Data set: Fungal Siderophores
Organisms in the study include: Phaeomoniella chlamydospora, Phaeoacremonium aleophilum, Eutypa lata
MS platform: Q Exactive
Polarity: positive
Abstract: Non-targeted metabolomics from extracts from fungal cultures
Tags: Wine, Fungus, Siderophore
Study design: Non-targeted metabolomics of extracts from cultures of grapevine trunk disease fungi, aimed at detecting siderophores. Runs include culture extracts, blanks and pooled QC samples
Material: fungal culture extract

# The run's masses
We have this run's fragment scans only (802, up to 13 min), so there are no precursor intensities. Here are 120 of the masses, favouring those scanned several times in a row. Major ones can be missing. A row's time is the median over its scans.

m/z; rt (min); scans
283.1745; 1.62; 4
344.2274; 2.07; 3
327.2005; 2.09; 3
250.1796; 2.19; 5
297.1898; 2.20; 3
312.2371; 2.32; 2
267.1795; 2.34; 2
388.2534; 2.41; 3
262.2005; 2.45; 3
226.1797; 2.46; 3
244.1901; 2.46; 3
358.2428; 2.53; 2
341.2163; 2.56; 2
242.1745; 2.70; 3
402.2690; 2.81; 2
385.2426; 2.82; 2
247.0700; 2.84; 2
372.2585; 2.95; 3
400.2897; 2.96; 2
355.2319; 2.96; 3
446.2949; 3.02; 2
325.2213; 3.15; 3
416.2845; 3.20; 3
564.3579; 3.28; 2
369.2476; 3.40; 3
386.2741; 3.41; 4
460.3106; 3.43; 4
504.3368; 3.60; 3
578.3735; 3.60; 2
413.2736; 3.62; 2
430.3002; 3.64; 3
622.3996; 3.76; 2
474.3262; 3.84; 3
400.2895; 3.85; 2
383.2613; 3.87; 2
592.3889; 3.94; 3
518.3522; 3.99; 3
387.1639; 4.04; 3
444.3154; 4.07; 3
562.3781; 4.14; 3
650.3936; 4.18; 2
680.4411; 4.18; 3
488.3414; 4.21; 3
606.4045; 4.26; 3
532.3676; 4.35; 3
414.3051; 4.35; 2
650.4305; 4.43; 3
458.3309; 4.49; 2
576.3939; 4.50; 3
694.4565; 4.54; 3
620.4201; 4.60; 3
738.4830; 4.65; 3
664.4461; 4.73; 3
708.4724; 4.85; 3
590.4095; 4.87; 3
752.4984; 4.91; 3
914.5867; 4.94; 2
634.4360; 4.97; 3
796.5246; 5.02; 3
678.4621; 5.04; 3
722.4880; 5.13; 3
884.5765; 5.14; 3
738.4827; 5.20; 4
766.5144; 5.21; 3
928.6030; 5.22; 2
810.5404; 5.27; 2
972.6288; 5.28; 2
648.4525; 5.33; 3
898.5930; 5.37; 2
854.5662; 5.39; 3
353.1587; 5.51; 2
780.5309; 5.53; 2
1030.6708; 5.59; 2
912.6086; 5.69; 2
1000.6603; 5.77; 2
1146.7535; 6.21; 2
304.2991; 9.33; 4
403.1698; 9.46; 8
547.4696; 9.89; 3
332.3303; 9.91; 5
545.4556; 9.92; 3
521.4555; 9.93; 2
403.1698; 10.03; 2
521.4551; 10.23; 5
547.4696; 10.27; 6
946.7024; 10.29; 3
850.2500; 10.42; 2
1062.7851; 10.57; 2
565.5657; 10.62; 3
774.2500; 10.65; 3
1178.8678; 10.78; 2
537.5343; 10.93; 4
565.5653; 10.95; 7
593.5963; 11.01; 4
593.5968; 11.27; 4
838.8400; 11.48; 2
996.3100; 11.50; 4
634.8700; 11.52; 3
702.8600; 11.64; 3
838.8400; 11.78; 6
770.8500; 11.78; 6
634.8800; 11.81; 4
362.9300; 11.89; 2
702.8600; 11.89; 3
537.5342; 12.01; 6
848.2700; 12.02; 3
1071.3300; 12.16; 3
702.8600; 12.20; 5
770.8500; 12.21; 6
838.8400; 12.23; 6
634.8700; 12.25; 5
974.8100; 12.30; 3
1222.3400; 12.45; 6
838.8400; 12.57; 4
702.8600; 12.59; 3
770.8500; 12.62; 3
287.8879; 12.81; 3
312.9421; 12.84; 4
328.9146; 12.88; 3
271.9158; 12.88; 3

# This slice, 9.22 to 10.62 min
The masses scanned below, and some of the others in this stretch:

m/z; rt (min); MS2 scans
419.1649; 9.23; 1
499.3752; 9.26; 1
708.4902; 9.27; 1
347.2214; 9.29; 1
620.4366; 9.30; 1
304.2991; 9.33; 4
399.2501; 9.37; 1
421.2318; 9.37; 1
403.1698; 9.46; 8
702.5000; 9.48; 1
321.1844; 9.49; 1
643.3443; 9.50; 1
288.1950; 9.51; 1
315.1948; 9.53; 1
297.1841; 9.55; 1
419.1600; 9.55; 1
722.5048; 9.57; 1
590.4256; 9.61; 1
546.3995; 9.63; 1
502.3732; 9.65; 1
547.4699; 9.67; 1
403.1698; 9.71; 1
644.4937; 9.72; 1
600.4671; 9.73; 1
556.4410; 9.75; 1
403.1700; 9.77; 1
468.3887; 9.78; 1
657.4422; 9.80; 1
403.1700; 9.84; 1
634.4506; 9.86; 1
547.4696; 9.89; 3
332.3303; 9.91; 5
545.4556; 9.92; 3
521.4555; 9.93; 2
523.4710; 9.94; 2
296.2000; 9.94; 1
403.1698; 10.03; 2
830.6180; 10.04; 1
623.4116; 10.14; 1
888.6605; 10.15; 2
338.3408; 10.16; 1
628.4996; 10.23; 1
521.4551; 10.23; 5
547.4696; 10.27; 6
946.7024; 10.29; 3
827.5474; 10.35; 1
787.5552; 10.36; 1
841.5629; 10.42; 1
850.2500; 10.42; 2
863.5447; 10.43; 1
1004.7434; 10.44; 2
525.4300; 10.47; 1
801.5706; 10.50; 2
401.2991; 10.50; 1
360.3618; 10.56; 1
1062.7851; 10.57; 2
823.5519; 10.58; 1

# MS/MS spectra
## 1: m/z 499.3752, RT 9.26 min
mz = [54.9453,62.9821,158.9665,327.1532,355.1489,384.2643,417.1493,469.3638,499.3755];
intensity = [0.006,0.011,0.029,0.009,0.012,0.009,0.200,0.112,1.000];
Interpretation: Likely formula C30H52O4 ([M+Na]+, ion C30H52NaO4+).

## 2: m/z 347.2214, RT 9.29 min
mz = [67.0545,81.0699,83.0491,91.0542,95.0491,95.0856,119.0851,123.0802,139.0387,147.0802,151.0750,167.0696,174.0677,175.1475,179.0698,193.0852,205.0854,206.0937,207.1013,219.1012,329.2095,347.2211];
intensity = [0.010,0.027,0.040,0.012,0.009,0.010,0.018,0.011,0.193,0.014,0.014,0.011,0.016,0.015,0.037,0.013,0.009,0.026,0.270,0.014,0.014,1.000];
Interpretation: The ion is C21H31O4+. Confidence 1.00.
Assigned peaks:
  81.0699 C6H9+
  83.0491 C5H7O+
  91.0542 C7H7+
  119.0851 C9H11+
  139.0387 C7H7O3+
  147.0802 C10H11O+
  151.0750 C9H11O2+ (loss of C12H20O2)
  167.0696 C9H11O3+ (loss of C12H20O)
  175.1475 C13H19+ (loss of C8H12O4)
  179.0698 C10H11O3+ (loss of C11H20O)
  193.0852 C11H13O3+ (loss of C10H18O)
  207.1013 C12H15O3+ (loss of C9H16O)
  219.1012 C13H15O3+ (loss of C8H16O)
  347.2211 C21H31O4+ precursor

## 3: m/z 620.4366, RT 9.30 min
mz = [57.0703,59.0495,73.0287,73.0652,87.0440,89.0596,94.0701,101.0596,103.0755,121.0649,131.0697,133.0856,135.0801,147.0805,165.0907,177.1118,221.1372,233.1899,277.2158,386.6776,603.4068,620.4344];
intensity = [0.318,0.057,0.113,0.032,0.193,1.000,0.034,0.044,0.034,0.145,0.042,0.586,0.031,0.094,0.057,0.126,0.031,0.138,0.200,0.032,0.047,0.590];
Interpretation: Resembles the [M+NH4]+ spectrum of Nonoxynol-9 (CCCCCCCCCc1ccc(OCCOCCOCCOCCOCCOCCOCCOCCOCCO)cc1, m/z 634.4525); the precursor differs by -CH2. Likely C32H58O10, observed as [M+NH4]+. Most simply one CH2 fewer (demethylated form or lower homolog), position undetermined. The formula is firmer than the structure.
Assigned peaks:
  57.0703 C4H9+
  73.0287 C3H5O2+
  87.0440 C4H7O2+
  89.0596 C4H9O2+
  121.0649 C8H9O+
  131.0697 C6H11O3+
  135.0801 C9H11O+
  147.0805 C10H11O+
  165.0907 C10H13O2+
  221.1372 C10H21O5+
  233.1899 C16H25O+
  277.2158 C18H29O2+
  620.4344 C32H62NO10+ precursor

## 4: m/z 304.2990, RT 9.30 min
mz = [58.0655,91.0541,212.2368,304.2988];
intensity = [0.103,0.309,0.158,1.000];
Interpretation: [M]+ of C21H38N: Benzododecinium, CCCCCCCCCCCC[N+](C)(C)Cc1ccccc1, or an isomer much like it. Confidence 0.97.
Assigned peaks:
  58.0655 C3H8N+
  91.0541 C7H7+
  212.2368 C14H30N+ (loss of C7H8)
  304.2988 C21H38N+ precursor

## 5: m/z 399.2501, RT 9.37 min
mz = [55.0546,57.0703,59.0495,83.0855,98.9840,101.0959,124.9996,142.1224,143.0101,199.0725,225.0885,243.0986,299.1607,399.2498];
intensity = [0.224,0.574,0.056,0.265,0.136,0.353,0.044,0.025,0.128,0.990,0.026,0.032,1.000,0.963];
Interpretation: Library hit: Tri(butoxyethyl)phosphate; C18H39O7P; [M+H]+; CCCCOCCOP(=O)(OCCOCCCC)OCCOCCCC.
Assigned peaks:
  55.0546 C4H7+
  57.0703 C4H9+
  59.0495 C3H7O+
  83.0855 C6H11+
  98.9840 H4O4P+
  101.0959 C6H13O+
  124.9996 C2H6O4P+
  143.0101 C2H8O5P+
  199.0725 C6H16O5P+
  225.0885 C8H18O5P+ (loss of C10H22O2)
  243.0986 C8H20O6P+ (loss of C10H20O)
  299.1607 C12H28O6P+ (loss of C6H12O)
  399.2498 C18H40O7P+ precursor

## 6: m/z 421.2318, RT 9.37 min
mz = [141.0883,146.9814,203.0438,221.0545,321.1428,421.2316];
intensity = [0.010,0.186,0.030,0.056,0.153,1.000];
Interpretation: Appears at about the same time as scan 5, and together they fit one molecule, C18H39O7P, as [M+H]+ there and [M+Na]+ here. So this ion is probably C18H39NaO7P+.
Chance of each structure for C18H39O7P [M+Na]+:
  Tri(butoxyethyl)phosphate, CCCCOCCOP(=O)(OCCOCCCC)OCCOCCCC (0.17)
  none of these (0.83)
Assigned peaks:
  141.0883 C6H14NaO2+
  146.9814 C2H5NaO4P+
  203.0438 C6H13NaO4P+
  221.0545 C6H15NaO5P+
  321.1428 C12H27NaO6P+ (loss of C6H12O)
  421.2316 C18H39NaO7P+ precursor

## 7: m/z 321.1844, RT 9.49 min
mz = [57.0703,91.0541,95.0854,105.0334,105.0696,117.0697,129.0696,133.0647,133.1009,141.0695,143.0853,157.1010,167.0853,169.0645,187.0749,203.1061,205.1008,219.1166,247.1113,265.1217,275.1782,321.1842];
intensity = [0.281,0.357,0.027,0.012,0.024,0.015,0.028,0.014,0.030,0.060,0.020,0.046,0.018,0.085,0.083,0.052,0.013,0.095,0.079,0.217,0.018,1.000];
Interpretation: The ion is C22H25O2+. Confidence 1.00.
Assigned peaks:
  57.0703 C4H9+
  91.0541 C7H7+
  95.0854 C7H11+
  105.0696 C8H9+
  117.0697 C9H9+
  129.0696 C10H9+ (loss of C12H16O2)
  141.0695 C11H9+ (loss of C11H16O2)
  143.0853 C11H11+ (loss of C11H14O2)
  157.1010 C12H13+ (loss of C10H12O2)
  167.0853 C13H11+ (loss of C9H14O2)
  169.0645 C12H9O+ (loss of C10H16O)
  187.0749 C12H11O2+ (loss of C10H14)
  203.1061 C13H15O2+ (loss of C9H10)
  219.1166 C17H15+ (loss of C5H10O2)
  247.1113 C18H15O+ (loss of C4H10O)
  265.1217 C18H17O2+ (loss of C4H8)
  275.1782 C21H23+ (loss of CH2O2)
  321.1842 C22H25O2+ precursor

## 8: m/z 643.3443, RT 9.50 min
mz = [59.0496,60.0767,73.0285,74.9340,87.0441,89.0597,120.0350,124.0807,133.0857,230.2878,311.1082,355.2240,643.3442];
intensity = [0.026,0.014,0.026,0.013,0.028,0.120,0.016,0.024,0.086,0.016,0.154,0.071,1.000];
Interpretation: Likely formula C34H52O10 ([M+Na]+, ion C34H52NaO10+). Confidence 0.73.
Assigned peaks:
  59.0496 C3H7O+
  73.0285 C3H5O2+
  87.0441 C4H7O2+
  355.2240 C21H32NaO3+
  643.3442 C34H52NaO10+ precursor

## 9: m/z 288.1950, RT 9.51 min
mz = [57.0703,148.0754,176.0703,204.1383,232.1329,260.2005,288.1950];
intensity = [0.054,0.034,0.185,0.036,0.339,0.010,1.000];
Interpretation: The ion is C18H26NO2+. Confidence 1.00.
Assigned peaks:
  57.0703 C4H9+
  148.0754 C9H10NO+ (loss of C9H16O)
  176.0703 C10H10NO2+ (loss of C8H16)
  204.1383 C13H18NO+ (loss of C5H8O)
  232.1329 C14H18NO2+ (loss of C4H8)
  288.1950 C18H26NO2+ precursor

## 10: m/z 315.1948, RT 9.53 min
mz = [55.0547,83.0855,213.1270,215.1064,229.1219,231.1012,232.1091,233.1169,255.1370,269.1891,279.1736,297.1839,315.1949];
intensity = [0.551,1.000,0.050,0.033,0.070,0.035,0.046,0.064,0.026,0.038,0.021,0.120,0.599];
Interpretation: The ion is C20H27O3+. Confidence 1.00.
Assigned peaks:
  55.0547 C4H7+
  83.0855 C6H11+
  213.1270 C15H17O+ (loss of C5H10O2)
  229.1219 C15H17O2+ (loss of C5H10O)
  233.1169 C14H17O3+ (loss of C6H10)
  297.1839 C20H25O2+ (loss of H2O)
  315.1949 C20H27O3+ precursor

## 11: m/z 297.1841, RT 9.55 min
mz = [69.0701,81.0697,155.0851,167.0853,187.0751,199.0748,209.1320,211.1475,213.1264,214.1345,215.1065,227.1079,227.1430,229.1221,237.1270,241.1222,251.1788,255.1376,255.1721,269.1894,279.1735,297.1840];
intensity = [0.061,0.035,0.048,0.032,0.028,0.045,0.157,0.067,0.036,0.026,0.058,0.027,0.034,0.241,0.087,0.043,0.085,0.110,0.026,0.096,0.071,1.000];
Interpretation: The ion is C20H25O2+. Confidence 1.00.
Assigned peaks:
  69.0701 C5H9+
  81.0697 C6H9+
  155.0851 C12H11+ (loss of C8H14O2)
  167.0853 C13H11+ (loss of C7H14O2)
  187.0751 C12H11O2+ (loss of C8H14)
  199.0748 C13H11O2+ (loss of C7H14)
  209.1320 C16H17+ (loss of C4H8O2)
  211.1475 C16H19+ (loss of C4H6O2)
  213.1264 C15H17O+ (loss of C5H8O)
  214.1345 C15H18O+•
  215.1065 C14H15O2+ (loss of C6H10)
  227.1430 C16H19O+ (loss of C4H6O)
  229.1221 C15H17O2+ (loss of C5H8)
  237.1270 C17H17O+ (loss of C3H8O)
  241.1222 C16H17O2+ (loss of C4H8)
  251.1788 C19H23+ (loss of CH2O2)
  255.1376 C17H19O2+ (loss of C3H6)
  269.1894 C19H25O+ (loss of CO)
  279.1735 C20H23O+ (loss of H2O)
  297.1840 C20H25O2+ precursor

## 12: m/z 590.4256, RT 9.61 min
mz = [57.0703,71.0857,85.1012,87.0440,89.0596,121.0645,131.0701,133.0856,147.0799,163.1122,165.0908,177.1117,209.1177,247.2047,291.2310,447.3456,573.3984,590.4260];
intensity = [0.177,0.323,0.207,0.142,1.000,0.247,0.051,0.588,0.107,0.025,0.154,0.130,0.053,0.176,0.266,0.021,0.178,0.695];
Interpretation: Tentatively CCCCCCCCCc1ccc(OCCOCCOCCOCCOCCOCCOCCOCCO)cc1 or a related isomer (C31H56O9, [M+NH4]+). Confidence 0.52.
Chance of each structure for C31H56O9 [M+NH4]+:
  CCCCCCCCCc1ccc(OCCOCCOCCOCCOCCOCCOCCOCCO)cc1 (0.30)
  CCCCCCC(C)(C)c1ccc(OCCOCCOCCOCCOCCOCCOCCOCCO)cc1 (0.20)
  none of these (0.50)
Assigned peaks:
  57.0703 C4H9+
  71.0857 C5H11+
  85.1012 C6H13+
  87.0440 C4H7O2+
  121.0645 C8H9O+
  131.0701 C6H11O3+
  147.0799 C10H11O+
  165.0908 C10H13O2+
  209.1177 C12H17O3+
  247.2047 C17H27O+
  291.2310 C19H31O2+
  573.3984 C31H57O9+ (loss of NH3)
  590.4260 C31H60NO9+ precursor

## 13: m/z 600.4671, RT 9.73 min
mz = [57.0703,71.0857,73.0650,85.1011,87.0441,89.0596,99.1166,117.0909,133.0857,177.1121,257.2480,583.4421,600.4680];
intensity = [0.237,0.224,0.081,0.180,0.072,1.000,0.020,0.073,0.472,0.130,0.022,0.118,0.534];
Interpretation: Putatively Polidocanol (C30H62O10, [M+NH4]+): CCCCCCCCCCCCOCCOCCOCCOCCOCCOCCOCCOCCOCCO The spectrum does not place double bonds or branches.
Assigned peaks:
  57.0703 C4H9+
  71.0857 C5H11+
  73.0650 C4H9O+
  85.1011 C6H13+
  89.0596 C4H9O2+
  117.0909 C6H13O2+
  257.2480 C16H33O2+
  583.4421 C30H63O10+ (loss of NH3)
  600.4680 C30H66NO10+ precursor

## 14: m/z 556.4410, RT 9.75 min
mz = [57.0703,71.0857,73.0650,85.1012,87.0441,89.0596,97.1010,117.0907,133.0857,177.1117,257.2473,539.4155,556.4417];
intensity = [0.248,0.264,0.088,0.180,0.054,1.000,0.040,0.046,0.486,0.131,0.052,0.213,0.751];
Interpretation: Tentatively Octaethylene glycol monododecyl ether, CCCCCCCCCCCCOCCOCCOCCOCCOCCOCCOCCOCCO or a related isomer (C28H58O9, [M+NH4]+). Confidence 0.61.
Assigned peaks:
  57.0703 C4H9+
  71.0857 C5H11+
  73.0650 C4H9O+
  85.1012 C6H13+
  87.0441 C4H7O2+
  89.0596 C4H9O2+
  97.1010 C7H13+
  117.0907 C6H13O2+
  257.2473 C16H33O2+
  539.4155 C28H59O9+ (loss of NH3)
  556.4417 C28H62NO9+ precursor

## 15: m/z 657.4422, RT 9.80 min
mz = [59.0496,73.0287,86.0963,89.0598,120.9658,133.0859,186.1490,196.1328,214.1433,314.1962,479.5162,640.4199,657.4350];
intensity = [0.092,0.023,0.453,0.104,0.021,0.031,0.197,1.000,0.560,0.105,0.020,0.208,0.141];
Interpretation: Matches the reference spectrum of Enniatin B. Formula C33H57N3O9, ion [M+NH4]+, structure CC(C)C1OC(=O)C(C(C)C)N(C)C(=O)C(C(C)C)OC(=O)C(C(C)C)N(C)C(=O)C(C(C)C)OC(=O)C(C(C)C)N(C)C1=O.
Assigned peaks:
  86.0963 C5H12N+
  186.1490 C10H20NO2+
  196.1328 C11H18NO2+
  214.1433 C11H20NO3+
  314.1962 C16H28NO5+
  657.4350 C33H61N4O9+ precursor

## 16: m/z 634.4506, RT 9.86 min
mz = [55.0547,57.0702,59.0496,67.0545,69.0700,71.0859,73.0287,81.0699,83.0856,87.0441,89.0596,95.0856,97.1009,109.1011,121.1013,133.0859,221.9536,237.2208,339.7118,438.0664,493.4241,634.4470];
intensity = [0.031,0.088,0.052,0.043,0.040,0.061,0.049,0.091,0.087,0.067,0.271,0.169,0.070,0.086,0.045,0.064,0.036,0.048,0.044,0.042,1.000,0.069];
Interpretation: Likely formula C33H60O10 ([M+NH4]+, ion C33H64NO10+). Another ion of the same compound would help confirm this. Confidence 0.84.
Assigned peaks:
  57.0702 C4H9+
  59.0496 C3H7O+
  67.0545 C5H7+
  69.0700 C5H9+
  71.0859 C5H11+
  73.0287 C3H5O2+
  81.0699 C6H9+
  83.0856 C6H11+
  87.0441 C4H7O2+
  89.0596 C4H9O2+
  95.0856 C7H11+
  97.1009 C7H13+
  109.1011 C8H13+
  121.1013 C9H13+
  237.2208 C16H29O+
  493.4241 C31H57O4+ (loss of C2H7NO6)
  634.4470 C33H64NO10+ precursor

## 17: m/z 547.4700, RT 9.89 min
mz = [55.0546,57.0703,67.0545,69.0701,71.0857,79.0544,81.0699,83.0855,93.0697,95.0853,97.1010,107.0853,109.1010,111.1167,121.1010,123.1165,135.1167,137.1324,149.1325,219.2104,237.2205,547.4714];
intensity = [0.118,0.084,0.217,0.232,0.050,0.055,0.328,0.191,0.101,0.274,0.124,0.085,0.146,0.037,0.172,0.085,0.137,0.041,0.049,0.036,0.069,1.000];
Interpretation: Likely formula C35H64O5 ([M+H-H2O]+, ion C35H63O4+). Confidence 0.95.
Assigned peaks:
  55.0546 C4H7+
  57.0703 C4H9+
  67.0545 C5H7+
  69.0701 C5H9+
  71.0857 C5H11+
  79.0544 C6H7+
  81.0699 C6H9+
  83.0855 C6H11+
  93.0697 C7H9+
  95.0853 C7H11+
  97.1010 C7H13+
  107.0853 C8H11+
  109.1010 C8H13+
  111.1167 C8H15+
  121.1010 C9H13+
  123.1165 C9H15+
  135.1167 C10H15+
  137.1324 C10H17+
  149.1325 C11H17+
  219.2104 C16H27+
  237.2205 C16H29O+
  547.4714 C35H63O4+ precursor

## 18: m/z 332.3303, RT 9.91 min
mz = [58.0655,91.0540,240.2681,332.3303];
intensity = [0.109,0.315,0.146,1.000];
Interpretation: [M]+ of C23H42N: Benzyl-dimethyl-tetradecylammonium, CCCCCCCCCCCCCC[N+](C)(C)Cc1ccccc1, or an isomer much like it. Confidence 0.97.
Assigned peaks:
  58.0655 C3H8N+
  91.0540 C7H7+
  240.2681 C16H34N+ (loss of C7H8)
  332.3303 C23H42N+ precursor

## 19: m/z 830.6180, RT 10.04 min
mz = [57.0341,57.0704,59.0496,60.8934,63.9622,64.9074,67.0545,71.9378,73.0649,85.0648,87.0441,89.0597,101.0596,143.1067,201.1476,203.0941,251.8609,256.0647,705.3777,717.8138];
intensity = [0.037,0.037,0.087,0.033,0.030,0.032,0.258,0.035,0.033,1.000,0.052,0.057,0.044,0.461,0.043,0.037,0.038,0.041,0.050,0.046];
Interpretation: Low-mass fragments fit 143.1067 C8H15O2+, 89.0597 C4H9O2+, 87.0441 C4H7O2+, 85.0648 C5H9O+, 67.0545 C5H7+, 59.0496 C3H7O+. Formula: undetermined. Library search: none.

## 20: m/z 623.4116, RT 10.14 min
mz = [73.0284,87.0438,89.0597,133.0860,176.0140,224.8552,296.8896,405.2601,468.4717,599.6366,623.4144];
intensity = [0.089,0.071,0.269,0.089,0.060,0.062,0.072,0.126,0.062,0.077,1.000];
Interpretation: Low-mass fragments fit 89.0597 C4H9O2+, 87.0438 C4H7O2+, 73.0284 C3H5O2+. Tentative formulas, best first: C33H60NaO9+, score 0.19. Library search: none.

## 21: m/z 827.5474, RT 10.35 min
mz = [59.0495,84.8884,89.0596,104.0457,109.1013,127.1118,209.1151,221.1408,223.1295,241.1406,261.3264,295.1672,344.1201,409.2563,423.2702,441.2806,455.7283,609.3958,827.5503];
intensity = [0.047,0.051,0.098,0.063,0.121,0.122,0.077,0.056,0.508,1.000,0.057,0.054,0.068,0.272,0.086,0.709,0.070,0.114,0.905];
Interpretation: Low-mass fragments fit 127.1118 C8H15O+, 109.1013 C8H13+, 89.0596 C4H9O2+. Formula: undetermined. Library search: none.

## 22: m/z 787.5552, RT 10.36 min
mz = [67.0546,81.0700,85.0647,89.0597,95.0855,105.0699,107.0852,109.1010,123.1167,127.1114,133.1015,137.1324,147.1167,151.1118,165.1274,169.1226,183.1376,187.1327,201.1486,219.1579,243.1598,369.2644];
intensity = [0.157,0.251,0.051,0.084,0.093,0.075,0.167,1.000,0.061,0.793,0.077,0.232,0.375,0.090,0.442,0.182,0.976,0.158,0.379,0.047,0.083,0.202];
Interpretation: Low-mass fragments fit 169.1226 C10H17O2+, 165.1274 C11H17O+, 151.1118 C10H15O+, 147.1167 C11H15+, 137.1324 C10H17+, 127.1114 C8H15O+, 123.1167 C9H15+, 109.1010 C8H13+, 107.0852 C8H11+, 105.0699 C8H9+, 95.0855 C7H11+, 89.0597 C4H9O2+, 85.0647 C5H9O+, 81.0700 C6H9+, 67.0546 C5H7+. Formula: undetermined. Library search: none.

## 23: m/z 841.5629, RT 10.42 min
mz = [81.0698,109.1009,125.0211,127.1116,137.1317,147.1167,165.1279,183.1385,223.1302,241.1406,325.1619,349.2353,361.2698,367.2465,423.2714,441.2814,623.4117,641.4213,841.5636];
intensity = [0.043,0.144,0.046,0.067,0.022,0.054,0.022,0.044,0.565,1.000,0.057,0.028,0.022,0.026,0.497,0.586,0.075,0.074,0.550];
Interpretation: Low-mass fragments fit 147.1167 C11H15+, 127.1116 C8H15O+, 109.1009 C8H13+. Formula: undetermined. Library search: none.

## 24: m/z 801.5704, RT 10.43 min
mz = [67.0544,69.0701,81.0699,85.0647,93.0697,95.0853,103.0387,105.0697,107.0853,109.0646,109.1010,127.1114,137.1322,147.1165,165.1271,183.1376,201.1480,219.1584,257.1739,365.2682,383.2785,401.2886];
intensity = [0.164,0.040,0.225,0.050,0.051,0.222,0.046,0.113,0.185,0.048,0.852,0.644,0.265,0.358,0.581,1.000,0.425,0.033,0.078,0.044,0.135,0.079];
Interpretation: Low-mass fragments fit 165.1271 C11H17O+, 147.1165 C11H15+, 137.1322 C10H17+, 127.1114 C8H15O+, 109.1010 C8H13+, 107.0853 C8H11+, 105.0697 C8H9+, 95.0853 C7H11+, 93.0697 C7H9+, 81.0699 C6H9+, 67.0544 C5H7+. Formula: undetermined. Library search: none.

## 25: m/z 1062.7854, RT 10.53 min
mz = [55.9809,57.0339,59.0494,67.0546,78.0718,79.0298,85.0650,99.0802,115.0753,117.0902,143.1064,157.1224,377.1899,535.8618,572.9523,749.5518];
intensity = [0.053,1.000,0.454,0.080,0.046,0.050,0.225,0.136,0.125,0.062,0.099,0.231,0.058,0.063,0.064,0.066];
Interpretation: Low-mass fragments fit 157.1224 C9H17O2+, 143.1064 C8H15O2+, 115.0753 C6H11O2+, 99.0802 C6H11O+, 85.0650 C5H9O+, 67.0546 C5H7+, 59.0494 C3H7O+, 57.0339 C3H5O+. Formula: undetermined. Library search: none.

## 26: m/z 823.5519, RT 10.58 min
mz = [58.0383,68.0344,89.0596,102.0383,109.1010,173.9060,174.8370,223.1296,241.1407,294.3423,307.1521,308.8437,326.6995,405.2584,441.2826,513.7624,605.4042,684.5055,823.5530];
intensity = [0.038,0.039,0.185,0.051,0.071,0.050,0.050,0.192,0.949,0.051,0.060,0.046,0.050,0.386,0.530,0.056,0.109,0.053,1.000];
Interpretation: Low-mass fragments fit 109.1010 C8H13+, 89.0596 C4H9O2+. Formula: undetermined. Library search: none.

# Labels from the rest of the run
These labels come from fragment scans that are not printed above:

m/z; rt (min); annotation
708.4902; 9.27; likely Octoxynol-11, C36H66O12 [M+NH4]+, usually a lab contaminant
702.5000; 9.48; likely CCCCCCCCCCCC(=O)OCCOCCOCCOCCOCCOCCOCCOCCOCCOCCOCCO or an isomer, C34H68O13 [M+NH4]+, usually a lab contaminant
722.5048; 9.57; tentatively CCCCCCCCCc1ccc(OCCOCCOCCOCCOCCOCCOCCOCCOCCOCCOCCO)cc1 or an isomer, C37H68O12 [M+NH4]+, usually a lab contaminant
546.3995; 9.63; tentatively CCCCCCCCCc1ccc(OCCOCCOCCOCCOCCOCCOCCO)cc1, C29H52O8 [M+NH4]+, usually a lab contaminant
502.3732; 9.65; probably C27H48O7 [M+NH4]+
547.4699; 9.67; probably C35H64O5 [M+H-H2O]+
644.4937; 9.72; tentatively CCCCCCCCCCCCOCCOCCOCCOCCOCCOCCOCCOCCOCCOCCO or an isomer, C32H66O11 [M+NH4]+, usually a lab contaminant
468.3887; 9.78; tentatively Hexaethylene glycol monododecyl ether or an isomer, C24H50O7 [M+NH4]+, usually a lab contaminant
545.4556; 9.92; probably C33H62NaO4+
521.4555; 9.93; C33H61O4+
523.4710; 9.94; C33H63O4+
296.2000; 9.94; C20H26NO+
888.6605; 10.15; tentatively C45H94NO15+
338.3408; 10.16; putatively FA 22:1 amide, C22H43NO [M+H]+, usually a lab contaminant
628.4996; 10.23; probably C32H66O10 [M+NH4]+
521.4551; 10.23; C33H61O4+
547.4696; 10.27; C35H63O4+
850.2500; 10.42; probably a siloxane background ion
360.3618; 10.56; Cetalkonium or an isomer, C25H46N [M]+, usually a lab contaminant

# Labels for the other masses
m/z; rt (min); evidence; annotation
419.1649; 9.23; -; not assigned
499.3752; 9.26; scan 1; probably C30H52O4 [M+Na]+
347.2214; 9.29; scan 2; C21H31O4+
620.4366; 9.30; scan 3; probably C32H58O10 [M+NH4]+
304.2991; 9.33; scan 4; Benzododecinium or an isomer, C21H38N [M]+, usually a lab contaminant
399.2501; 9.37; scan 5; putatively Tri(butoxyethyl)phosphate, C18H39O7P [M+H]+, usually a lab contaminant
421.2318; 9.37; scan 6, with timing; probably [M+Na]+ of the molecule that gives 399.2501 (putatively Tri(butoxyethyl)phosphate), usually a lab contaminant
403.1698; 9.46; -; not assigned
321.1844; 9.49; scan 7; C22H25O2+
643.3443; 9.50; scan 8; probably C34H52O10 [M+Na]+
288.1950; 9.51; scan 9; C18H26NO2+
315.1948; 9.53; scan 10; C20H27O3+
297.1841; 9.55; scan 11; C20H25O2+
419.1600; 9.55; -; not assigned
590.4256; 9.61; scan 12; tentatively CCCCCCCCCc1ccc(OCCOCCOCCOCCOCCOCCOCCOCCO)cc1 or an isomer, C31H56O9 [M+NH4]+, usually a lab contaminant
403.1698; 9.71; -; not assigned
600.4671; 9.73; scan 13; putatively Polidocanol or an isomer, C30H62O10 [M+NH4]+, usually a lab contaminant
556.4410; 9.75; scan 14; tentatively Octaethylene glycol monododecyl ether or an isomer, C28H58O9 [M+NH4]+, usually a lab contaminant
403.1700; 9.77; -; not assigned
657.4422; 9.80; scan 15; putatively Enniatin B, C33H57N3O9 [M+NH4]+
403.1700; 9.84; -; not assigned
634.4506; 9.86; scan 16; probably C33H60O10 [M+NH4]+
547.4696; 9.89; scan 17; probably C35H64O5 [M+H-H2O]+
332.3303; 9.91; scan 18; Benzyl-dimethyl-tetradecylammonium or an isomer, C23H42N [M]+, usually a lab contaminant
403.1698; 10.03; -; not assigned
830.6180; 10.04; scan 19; not assigned
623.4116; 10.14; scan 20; not assigned
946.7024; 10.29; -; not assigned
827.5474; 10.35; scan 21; not assigned
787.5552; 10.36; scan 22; not assigned
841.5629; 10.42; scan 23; not assigned
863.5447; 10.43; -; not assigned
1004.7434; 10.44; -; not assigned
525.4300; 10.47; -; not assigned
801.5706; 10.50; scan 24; not assigned
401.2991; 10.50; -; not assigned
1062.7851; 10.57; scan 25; not assigned
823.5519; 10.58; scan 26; not assigned

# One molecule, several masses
- At 9.37 min, 2 masses probably come from one molecule, putatively Tri(butoxyethyl)phosphate (C18H39O7P), usually a lab contaminant: 399.2501 [M+H]+ and 421.2318 [M+Na]+.